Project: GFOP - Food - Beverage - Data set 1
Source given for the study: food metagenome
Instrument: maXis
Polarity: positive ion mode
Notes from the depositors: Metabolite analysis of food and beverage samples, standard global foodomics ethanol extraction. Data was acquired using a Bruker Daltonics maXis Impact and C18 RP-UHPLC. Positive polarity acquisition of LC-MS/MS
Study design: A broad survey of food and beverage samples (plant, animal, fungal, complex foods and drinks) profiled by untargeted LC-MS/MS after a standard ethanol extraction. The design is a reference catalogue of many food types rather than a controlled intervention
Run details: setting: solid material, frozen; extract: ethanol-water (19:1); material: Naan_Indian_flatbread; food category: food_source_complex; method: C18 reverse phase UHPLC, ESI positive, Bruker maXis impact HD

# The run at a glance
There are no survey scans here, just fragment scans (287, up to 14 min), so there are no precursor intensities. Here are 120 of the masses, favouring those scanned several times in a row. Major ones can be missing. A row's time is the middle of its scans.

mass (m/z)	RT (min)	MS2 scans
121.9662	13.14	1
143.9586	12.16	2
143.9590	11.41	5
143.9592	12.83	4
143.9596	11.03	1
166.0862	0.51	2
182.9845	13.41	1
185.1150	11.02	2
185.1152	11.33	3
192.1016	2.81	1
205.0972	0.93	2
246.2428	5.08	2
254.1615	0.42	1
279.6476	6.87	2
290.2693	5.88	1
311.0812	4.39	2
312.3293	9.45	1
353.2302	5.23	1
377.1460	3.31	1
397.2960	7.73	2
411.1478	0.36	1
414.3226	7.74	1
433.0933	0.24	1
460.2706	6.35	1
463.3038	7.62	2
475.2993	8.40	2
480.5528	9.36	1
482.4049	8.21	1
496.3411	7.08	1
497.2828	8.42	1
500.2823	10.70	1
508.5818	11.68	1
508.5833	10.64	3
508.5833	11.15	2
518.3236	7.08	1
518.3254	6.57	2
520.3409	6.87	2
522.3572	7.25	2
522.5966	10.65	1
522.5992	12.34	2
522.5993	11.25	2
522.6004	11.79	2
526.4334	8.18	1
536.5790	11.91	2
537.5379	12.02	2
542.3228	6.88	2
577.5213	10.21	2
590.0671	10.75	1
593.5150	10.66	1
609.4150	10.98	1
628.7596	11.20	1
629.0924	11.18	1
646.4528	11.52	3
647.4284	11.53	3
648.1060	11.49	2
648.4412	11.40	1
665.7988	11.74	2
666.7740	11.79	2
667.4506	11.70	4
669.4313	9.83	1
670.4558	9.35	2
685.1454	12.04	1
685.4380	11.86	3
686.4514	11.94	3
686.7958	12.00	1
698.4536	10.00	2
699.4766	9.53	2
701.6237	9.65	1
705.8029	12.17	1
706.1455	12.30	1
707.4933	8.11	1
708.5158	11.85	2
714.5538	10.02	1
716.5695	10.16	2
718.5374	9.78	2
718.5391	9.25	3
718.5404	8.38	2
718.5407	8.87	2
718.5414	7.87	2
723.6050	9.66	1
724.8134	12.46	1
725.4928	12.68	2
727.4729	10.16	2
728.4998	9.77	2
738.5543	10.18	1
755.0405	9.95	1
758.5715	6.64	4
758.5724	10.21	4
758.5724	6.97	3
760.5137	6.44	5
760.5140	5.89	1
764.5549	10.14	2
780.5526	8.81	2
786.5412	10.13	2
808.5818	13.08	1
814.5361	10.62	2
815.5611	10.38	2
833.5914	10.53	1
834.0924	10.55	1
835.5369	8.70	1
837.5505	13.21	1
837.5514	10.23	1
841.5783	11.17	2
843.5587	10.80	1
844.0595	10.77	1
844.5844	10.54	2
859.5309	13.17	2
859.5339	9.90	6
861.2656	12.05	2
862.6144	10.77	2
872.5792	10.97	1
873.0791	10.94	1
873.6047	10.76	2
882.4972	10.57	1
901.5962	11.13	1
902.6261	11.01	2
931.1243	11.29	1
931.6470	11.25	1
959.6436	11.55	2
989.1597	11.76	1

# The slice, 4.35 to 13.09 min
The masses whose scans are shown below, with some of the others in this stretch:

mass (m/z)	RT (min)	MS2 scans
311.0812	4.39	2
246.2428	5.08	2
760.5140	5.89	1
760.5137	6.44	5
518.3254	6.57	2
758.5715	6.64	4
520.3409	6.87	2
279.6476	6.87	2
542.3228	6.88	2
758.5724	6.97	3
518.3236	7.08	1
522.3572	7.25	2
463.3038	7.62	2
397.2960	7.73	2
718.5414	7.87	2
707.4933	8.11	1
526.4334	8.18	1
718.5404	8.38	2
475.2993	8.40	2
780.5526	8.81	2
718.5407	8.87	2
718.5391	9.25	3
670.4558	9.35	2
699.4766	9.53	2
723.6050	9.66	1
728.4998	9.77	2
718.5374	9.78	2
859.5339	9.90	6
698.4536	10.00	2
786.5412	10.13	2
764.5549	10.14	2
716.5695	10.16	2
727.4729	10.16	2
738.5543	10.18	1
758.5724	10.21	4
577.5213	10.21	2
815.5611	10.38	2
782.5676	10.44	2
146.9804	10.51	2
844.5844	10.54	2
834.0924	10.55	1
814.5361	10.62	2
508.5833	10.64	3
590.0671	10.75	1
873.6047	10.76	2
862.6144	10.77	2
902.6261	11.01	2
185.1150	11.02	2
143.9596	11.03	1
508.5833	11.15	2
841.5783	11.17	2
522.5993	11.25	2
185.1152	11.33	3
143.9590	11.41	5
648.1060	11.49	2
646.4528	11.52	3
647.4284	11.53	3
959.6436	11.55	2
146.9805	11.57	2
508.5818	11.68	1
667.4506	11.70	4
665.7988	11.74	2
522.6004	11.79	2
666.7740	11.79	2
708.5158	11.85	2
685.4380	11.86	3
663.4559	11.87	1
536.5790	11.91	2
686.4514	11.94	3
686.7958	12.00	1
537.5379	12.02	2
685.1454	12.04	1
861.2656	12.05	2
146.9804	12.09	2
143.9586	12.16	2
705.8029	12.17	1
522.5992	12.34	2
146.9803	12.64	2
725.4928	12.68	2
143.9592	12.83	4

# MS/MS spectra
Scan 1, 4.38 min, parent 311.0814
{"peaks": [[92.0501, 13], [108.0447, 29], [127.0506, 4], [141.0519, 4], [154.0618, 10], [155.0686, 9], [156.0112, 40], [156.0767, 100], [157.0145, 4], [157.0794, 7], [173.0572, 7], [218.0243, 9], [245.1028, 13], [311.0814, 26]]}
Likely Sulfadimethoxine, COc1cc(NS(=O)(=O)c2ccc(N)cc2)nc(OC)n1 (C12H14N4O4S, [M+H]+). Confidence 0.79. Class: Benzene and substituted derivatives.
Ranked candidates for C12H14N4O4S [M+H]+:
- Sulfadimethoxine, COc1cc(NS(=O)(=O)c2ccc(N)cc2)nc(OC)n1, p=0.79
- sulphamoprine, COc1cc(OC)nc(NS(=O)(=O)c2ccc(N)cc2)n1, p=0.09
- Sulfadoxine, COc1ncnc(NS(=O)(=O)c2ccc(N)cc2)c1OC, p=0.05
- none of these, p=0.07

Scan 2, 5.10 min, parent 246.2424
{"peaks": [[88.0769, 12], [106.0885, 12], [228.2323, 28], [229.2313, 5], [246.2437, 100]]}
The ion is C14H32NO2+. A better scan would help confirm this.

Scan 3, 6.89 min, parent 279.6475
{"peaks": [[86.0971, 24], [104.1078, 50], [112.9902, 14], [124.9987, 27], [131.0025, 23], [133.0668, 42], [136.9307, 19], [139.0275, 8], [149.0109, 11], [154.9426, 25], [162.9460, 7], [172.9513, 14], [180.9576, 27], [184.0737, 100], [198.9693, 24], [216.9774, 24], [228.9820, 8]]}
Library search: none. Formula: undetermined.

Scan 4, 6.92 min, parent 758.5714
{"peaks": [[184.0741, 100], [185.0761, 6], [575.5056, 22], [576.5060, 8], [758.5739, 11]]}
[M+H]+ of PC 34:2, C42H80NO8P (rule-based lipid annotation). Sum composition; the individual chains are not resolved.

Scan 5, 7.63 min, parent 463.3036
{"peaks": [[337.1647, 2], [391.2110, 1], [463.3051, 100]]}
Tentatively CCCCCCCCCc1ccc(OCCOCCOCCOCCOCCO)cc1 or a related isomer (C25H44O6, [M+Na]+). Another ion of the same compound would help confirm this. Confidence 0.51.

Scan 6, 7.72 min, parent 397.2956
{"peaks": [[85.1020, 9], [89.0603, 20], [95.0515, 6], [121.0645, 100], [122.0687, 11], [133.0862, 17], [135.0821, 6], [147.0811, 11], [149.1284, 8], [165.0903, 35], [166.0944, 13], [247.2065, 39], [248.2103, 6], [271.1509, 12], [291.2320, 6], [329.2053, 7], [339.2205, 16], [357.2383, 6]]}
Likely formula C23H40O5 ([M+H]+, ion C23H41O5+). Confidence 0.95.
Ranked candidates for C23H40O5 [M+H]+:
- CCCCCCC(C)(C)c1ccc(OCCOCCOCCOCCO)cc1, p=0.25
- nonoxynol 4, CCCCCCCCCc1ccc(OCCOCCOCCOCCO)cc1, p=0.19
- none of these, p=0.56

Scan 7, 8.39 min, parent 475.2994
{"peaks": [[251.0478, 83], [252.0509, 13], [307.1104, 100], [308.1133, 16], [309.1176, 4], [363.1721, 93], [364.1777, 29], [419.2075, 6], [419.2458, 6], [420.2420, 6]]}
Likely formula C28H43O4P ([M+H]+, ion C28H44O4P+). Confidence 0.90. Class: Organic phosphoric acids and derivatives.

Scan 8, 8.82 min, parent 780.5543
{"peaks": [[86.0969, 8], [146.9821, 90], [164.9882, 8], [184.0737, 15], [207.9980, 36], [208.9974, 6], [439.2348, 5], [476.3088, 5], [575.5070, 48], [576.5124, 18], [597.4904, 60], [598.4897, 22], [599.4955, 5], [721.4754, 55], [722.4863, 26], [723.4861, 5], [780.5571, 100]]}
A weak lead: PC 34:2, C42H80NO8P, [M+Na]+. Confidence 0.60.

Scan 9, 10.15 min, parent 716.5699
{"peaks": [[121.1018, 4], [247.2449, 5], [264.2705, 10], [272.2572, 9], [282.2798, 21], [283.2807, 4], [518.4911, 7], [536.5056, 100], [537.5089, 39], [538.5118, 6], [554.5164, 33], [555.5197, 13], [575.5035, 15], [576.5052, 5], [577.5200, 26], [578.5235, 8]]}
Probably HexCer 34:1;O3, C40H77NO9, as [M+H]+. A better scan would help confirm this. Confidence 0.80.

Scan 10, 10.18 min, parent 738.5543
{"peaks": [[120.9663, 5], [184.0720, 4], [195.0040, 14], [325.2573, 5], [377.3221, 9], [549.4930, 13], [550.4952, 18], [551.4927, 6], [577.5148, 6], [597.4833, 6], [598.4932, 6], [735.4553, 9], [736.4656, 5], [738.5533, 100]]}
Elutes with scan 9, and the two masses fit one molecule, C40H77NO9, as [M+H]+ there and [M+Na]+ here. A weak lead: HexCer 34:1;O3, C40H77NO9, [M+Na]+. Another ion of the same compound would help confirm this. Confidence 0.59.

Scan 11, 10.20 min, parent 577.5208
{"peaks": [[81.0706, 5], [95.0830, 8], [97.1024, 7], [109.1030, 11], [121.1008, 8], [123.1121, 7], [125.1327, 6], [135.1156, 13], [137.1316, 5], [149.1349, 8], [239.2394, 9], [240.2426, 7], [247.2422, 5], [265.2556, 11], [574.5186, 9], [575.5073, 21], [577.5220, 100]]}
Ion formula probably C37H69O4+. A better scan would help confirm this.

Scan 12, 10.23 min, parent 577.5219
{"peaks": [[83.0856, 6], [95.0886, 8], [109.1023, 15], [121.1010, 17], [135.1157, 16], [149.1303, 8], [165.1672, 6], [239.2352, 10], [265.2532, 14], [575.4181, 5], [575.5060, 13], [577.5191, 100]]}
Likely formula C37H70O5 ([M+H-H2O]+, ion C37H69O4+).

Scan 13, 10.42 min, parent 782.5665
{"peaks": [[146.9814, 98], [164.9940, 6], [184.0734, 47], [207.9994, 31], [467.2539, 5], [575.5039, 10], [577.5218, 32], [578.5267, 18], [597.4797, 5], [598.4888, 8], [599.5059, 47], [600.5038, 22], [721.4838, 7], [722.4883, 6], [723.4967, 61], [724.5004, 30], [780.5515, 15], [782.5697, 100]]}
Probably PC 34:1, C42H82NO8P, as [M+Na]+. Confidence 0.85.

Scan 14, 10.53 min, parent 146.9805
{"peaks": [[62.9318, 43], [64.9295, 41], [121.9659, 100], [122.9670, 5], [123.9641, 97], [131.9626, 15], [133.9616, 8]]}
Likely inorganic or metal-containing ion. Confidence 0.80.

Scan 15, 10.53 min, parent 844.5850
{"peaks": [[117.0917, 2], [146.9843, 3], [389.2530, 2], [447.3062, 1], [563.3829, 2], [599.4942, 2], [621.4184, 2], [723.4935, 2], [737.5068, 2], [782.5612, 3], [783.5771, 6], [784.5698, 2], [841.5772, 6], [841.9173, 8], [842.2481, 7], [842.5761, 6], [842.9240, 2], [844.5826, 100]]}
Ion formula probably C49H83NO8P+. A better scan would help confirm this.

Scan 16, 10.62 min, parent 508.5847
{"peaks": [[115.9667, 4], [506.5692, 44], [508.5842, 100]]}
Ion formula probably C35H74N+. A better scan would help confirm this.

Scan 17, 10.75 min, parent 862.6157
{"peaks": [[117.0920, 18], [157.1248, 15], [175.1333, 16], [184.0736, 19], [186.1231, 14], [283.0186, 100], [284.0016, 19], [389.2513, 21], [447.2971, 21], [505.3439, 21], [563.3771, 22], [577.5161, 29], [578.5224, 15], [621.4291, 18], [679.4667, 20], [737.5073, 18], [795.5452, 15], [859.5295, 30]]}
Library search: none. Formula: undetermined.

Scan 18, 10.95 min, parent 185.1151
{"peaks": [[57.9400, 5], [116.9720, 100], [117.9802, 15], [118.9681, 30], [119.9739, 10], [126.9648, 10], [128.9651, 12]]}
Likely inorganic or metal-containing ion. Confidence 0.80.

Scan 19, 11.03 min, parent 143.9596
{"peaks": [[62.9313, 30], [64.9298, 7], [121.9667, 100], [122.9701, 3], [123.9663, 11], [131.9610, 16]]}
Likely inorganic or metal-containing ion. Confidence 0.80.

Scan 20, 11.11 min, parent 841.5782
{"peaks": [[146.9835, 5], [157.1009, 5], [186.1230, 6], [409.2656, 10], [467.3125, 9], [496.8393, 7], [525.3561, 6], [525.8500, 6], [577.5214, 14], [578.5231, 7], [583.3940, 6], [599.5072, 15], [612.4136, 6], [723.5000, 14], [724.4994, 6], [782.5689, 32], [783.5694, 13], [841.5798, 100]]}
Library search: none. Formula: undetermined.

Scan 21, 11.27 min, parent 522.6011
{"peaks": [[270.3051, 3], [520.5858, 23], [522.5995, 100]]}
Ion formula probably C36H76N+. A better scan would help confirm this.

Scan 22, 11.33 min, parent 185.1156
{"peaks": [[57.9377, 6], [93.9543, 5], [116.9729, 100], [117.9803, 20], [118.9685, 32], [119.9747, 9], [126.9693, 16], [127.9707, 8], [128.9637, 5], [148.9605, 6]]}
Likely inorganic or metal-containing ion. Confidence 0.80.

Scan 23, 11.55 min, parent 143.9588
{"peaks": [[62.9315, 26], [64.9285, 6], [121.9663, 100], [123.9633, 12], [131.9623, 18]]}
Likely inorganic or metal-containing ion. Confidence 0.80.

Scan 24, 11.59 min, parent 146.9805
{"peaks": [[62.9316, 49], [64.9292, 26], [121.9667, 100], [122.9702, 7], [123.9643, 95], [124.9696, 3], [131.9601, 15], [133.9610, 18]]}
Likely inorganic or metal-containing ion. Confidence 0.80.

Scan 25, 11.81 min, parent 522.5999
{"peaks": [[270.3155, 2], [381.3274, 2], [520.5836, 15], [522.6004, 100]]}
Likely formula C36H75N ([M+H]+, ion C36H76N+).

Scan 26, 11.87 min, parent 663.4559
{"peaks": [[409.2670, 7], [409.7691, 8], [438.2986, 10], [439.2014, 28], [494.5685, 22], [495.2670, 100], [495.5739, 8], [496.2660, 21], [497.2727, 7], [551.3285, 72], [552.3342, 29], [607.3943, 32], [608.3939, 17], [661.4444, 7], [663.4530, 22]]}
C42H63O4P, [M+H]+: Tris(2,4-di-tert-butylphenyl)phosphate or an isomer (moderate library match). CC(C)(C)c1ccc(OP(=O)(Oc2ccc(C(C)(C)C)cc2C(C)(C)C)Oc2ccc(C(C)(C)C)cc2C(C)(C)C)c(C(C)(C)C)c1. Compound class: Organic phosphoric acids and derivatives.

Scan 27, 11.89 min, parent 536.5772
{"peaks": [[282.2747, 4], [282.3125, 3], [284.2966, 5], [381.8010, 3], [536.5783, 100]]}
The ion is C36H74NO+.

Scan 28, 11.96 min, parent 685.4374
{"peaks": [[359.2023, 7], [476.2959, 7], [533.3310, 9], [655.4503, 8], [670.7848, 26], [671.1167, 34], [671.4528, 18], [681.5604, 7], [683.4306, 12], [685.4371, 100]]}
Elutes with scan 26, and together they fit one molecule, C42H63O4P, as [M+H]+ there and [M+Na]+ here. The ion is then C42H63NaO4P+.

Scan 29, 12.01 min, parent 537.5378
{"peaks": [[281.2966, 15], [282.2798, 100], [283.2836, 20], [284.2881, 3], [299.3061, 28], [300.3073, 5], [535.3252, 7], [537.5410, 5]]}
Tentatively N-[2-(hexadecanoylamino)ethyl]hexadecanamide, CCCCCCCCCCCCCCCC(=O)NCCNC(=O)CCCCCCCCCCCCCCC or a related isomer (C34H68N2O2, [M+H]+). Confidence 0.68. Class: Fatty Acyls.

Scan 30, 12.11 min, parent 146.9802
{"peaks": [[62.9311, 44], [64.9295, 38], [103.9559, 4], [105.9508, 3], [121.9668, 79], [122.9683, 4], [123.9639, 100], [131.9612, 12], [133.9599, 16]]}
Likely inorganic or metal-containing ion. Confidence 0.80.

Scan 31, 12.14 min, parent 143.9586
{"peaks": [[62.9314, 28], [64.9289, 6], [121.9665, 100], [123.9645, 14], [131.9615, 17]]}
Likely inorganic or metal-containing ion. Confidence 0.80.

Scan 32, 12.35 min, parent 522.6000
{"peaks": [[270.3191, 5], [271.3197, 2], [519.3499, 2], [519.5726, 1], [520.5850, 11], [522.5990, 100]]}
The ion is C36H76N+. A better scan would help confirm this.

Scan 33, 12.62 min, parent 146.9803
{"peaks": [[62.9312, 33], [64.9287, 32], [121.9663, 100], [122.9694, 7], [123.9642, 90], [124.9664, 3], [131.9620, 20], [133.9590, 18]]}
Likely inorganic or metal-containing ion. Confidence 0.80.

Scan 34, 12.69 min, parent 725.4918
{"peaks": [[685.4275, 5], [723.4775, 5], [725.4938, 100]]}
Ion formula probably C39H73NaO8P+. What was isolated is the M+2 isotope of that ion.

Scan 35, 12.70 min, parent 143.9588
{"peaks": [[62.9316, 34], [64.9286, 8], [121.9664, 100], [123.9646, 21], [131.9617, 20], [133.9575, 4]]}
Likely inorganic or metal-containing ion. Confidence 0.80.

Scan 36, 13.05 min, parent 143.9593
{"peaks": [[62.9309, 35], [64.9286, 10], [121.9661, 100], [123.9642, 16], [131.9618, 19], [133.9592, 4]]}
Likely inorganic or metal-containing ion. Confidence 0.80.

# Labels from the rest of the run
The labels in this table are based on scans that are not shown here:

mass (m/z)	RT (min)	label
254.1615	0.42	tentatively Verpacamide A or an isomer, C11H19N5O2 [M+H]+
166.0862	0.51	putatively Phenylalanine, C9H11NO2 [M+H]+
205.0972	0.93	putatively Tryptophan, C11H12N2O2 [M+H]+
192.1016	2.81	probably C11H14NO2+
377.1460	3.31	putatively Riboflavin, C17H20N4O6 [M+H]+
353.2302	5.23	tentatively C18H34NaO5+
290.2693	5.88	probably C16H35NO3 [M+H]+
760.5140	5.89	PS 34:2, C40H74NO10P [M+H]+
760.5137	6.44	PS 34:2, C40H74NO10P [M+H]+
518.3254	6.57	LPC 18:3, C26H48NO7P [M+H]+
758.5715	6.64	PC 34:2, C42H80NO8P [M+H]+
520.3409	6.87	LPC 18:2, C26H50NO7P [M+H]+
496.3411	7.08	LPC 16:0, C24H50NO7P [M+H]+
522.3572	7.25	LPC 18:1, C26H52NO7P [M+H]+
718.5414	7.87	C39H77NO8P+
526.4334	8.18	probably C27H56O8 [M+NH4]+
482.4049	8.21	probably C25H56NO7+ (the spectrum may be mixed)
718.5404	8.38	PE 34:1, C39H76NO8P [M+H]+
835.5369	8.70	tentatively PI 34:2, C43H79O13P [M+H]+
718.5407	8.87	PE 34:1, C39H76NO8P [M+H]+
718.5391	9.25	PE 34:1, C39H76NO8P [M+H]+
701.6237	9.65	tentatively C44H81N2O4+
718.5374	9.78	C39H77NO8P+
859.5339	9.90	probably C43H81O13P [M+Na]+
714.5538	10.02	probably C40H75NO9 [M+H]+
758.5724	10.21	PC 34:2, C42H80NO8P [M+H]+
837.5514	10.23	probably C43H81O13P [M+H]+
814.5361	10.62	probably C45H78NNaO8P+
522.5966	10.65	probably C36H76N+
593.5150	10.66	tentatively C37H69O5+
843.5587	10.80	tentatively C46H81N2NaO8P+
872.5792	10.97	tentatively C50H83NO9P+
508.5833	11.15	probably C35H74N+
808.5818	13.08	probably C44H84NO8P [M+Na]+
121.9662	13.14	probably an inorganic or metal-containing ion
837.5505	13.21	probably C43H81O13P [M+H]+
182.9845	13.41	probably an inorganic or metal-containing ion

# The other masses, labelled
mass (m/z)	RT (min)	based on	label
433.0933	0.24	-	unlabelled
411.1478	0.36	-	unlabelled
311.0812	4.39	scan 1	likely Sulfadimethoxine, C12H14N4O4S [M+H]+, often an added standard
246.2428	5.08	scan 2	probably C14H32NO2+
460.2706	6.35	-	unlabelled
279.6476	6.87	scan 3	unlabelled
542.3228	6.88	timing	probably [M+Na]+ of the molecule that gives 520.3409 (LPC 18:2)
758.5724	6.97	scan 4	PC 34:2, C42H80NO8P [M+H]+
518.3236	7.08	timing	probably [M+Na]+ of the molecule that gives 496.3411 (LPC 16:0)
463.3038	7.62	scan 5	tentatively CCCCCCCCCc1ccc(OCCOCCOCCOCCOCCO)cc1 or an isomer, C25H44O6 [M+Na]+, usually a lab contaminant
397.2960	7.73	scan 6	probably C23H40O5 [M+H]+
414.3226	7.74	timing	probably [M+NH4]+ of the molecule that gives 397.2960 (C23H40O5)
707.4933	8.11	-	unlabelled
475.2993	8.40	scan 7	probably C28H43O4P [M+H]+
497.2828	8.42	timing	probably [M+Na]+ of the molecule that gives 475.2993 (C28H43O4P)
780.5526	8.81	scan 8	tentatively PC 34:2, C42H80NO8P [M+Na]+
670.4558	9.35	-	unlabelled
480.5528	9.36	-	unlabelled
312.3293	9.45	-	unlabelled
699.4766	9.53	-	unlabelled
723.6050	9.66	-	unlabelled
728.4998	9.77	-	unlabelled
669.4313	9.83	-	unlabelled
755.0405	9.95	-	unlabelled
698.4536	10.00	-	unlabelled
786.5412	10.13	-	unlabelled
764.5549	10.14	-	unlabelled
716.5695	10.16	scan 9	likely HexCer 34:1;O3, C40H77NO9 [M+H]+
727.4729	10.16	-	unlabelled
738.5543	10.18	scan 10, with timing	probably [M+Na]+ of the molecule that gives 716.5695 (likely HexCer 34:1;O3)
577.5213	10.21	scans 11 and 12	probably C37H70O5 [M+H-H2O]+
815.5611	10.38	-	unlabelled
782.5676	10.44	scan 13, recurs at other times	likely PC 34:1, C42H82NO8P [M+Na]+ (perhaps background, or a peak's tail)
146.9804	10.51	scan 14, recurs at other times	probably an inorganic or metal-containing ion (perhaps background, or a peak's tail)
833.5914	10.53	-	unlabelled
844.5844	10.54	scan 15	tentatively C49H83NO8P+
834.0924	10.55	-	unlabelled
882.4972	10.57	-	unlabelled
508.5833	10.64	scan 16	tentatively C35H74N+
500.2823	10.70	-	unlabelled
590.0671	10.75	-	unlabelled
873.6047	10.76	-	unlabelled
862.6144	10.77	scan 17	unlabelled
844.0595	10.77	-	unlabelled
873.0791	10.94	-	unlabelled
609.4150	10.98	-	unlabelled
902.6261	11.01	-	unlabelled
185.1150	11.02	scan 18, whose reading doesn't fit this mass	unlabelled
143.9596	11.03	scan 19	probably an inorganic or metal-containing ion
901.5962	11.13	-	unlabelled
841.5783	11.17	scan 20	unlabelled
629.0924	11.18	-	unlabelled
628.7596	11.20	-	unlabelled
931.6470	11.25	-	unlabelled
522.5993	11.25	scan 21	tentatively C36H76N+
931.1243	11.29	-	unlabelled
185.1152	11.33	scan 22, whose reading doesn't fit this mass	unlabelled
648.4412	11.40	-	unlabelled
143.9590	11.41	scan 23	probably an inorganic or metal-containing ion
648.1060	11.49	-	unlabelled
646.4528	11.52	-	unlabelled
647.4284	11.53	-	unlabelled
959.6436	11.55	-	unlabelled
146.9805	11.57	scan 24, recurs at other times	probably an inorganic or metal-containing ion (perhaps background, or a peak's tail)
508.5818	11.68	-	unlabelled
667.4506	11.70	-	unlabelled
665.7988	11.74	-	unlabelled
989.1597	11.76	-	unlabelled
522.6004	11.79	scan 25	probably C36H75N [M+H]+
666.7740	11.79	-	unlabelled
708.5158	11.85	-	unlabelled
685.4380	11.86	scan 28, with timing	probably [M+Na]+ of the molecule that gives 663.4559 (tentatively Tris(2,4-di-tert-butylphenyl)phosphate or an isomer), usually a lab contaminant
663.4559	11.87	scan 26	tentatively Tris(2,4-di-tert-butylphenyl)phosphate or an isomer, C42H63O4P [M+H]+, usually a lab contaminant
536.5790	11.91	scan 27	probably C36H74NO+
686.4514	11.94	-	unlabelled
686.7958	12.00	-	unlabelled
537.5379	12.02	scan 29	tentatively N-[2-(hexadecanoylamino)ethyl]hexadecanamide or an isomer, C34H68N2O2 [M+H]+, usually a lab contaminant
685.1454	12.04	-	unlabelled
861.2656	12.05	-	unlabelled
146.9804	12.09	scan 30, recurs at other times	probably an inorganic or metal-containing ion (perhaps background, or a peak's tail)
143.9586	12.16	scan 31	probably an inorganic or metal-containing ion
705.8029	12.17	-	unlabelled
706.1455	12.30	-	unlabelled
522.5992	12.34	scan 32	probably C36H76N+
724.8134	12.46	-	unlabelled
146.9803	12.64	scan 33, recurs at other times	probably an inorganic or metal-containing ion (perhaps background, or a peak's tail)
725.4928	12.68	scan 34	perhaps an isotope peak of C39H73NaO8P+
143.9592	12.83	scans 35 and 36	probably an inorganic or metal-containing ion
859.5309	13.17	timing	probably [M+Na]+ of the molecule that gives 837.5505 (C43H81O13P)

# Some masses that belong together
- At 6.87 min, 2 masses probably come from one molecule, LPC 18:2 (C26H50NO7P): 520.3409 [M+H]+ and 542.3228 [M+Na]+.
- At 7.08 min, 2 masses probably come from one molecule, LPC 16:0 (C24H50NO7P): 496.3411 [M+H]+ and 518.3236 [M+Na]+.
- At 7.73 min, 2 masses probably come from one molecule, C23H40O5: 397.2960 [M+H]+ and 414.3226 [M+NH4]+.
- At 8.40 min, 2 masses probably come from one molecule, C28H43O4P: 475.2993 [M+H]+ and 497.2828 [M+Na]+.
- At 10.16 min, 2 masses probably come from one molecule, likely HexCer 34:1;O3 (C40H77NO9): 716.5695 [M+H]+ and 738.5543 [M+Na]+.
- At 11.87 min, 2 masses probably come from one molecule, tentatively Tris(2,4-di-tert-butylphenyl)phosphate or an isomer (C42H63O4P), usually a lab contaminant: 663.4559 [M+H]+ and 685.4380 [M+Na]+.
- At 13.21 min, 2 masses probably come from one molecule, C43H81O13P: 837.5505 [M+H]+ and 859.5309 [M+Na]+.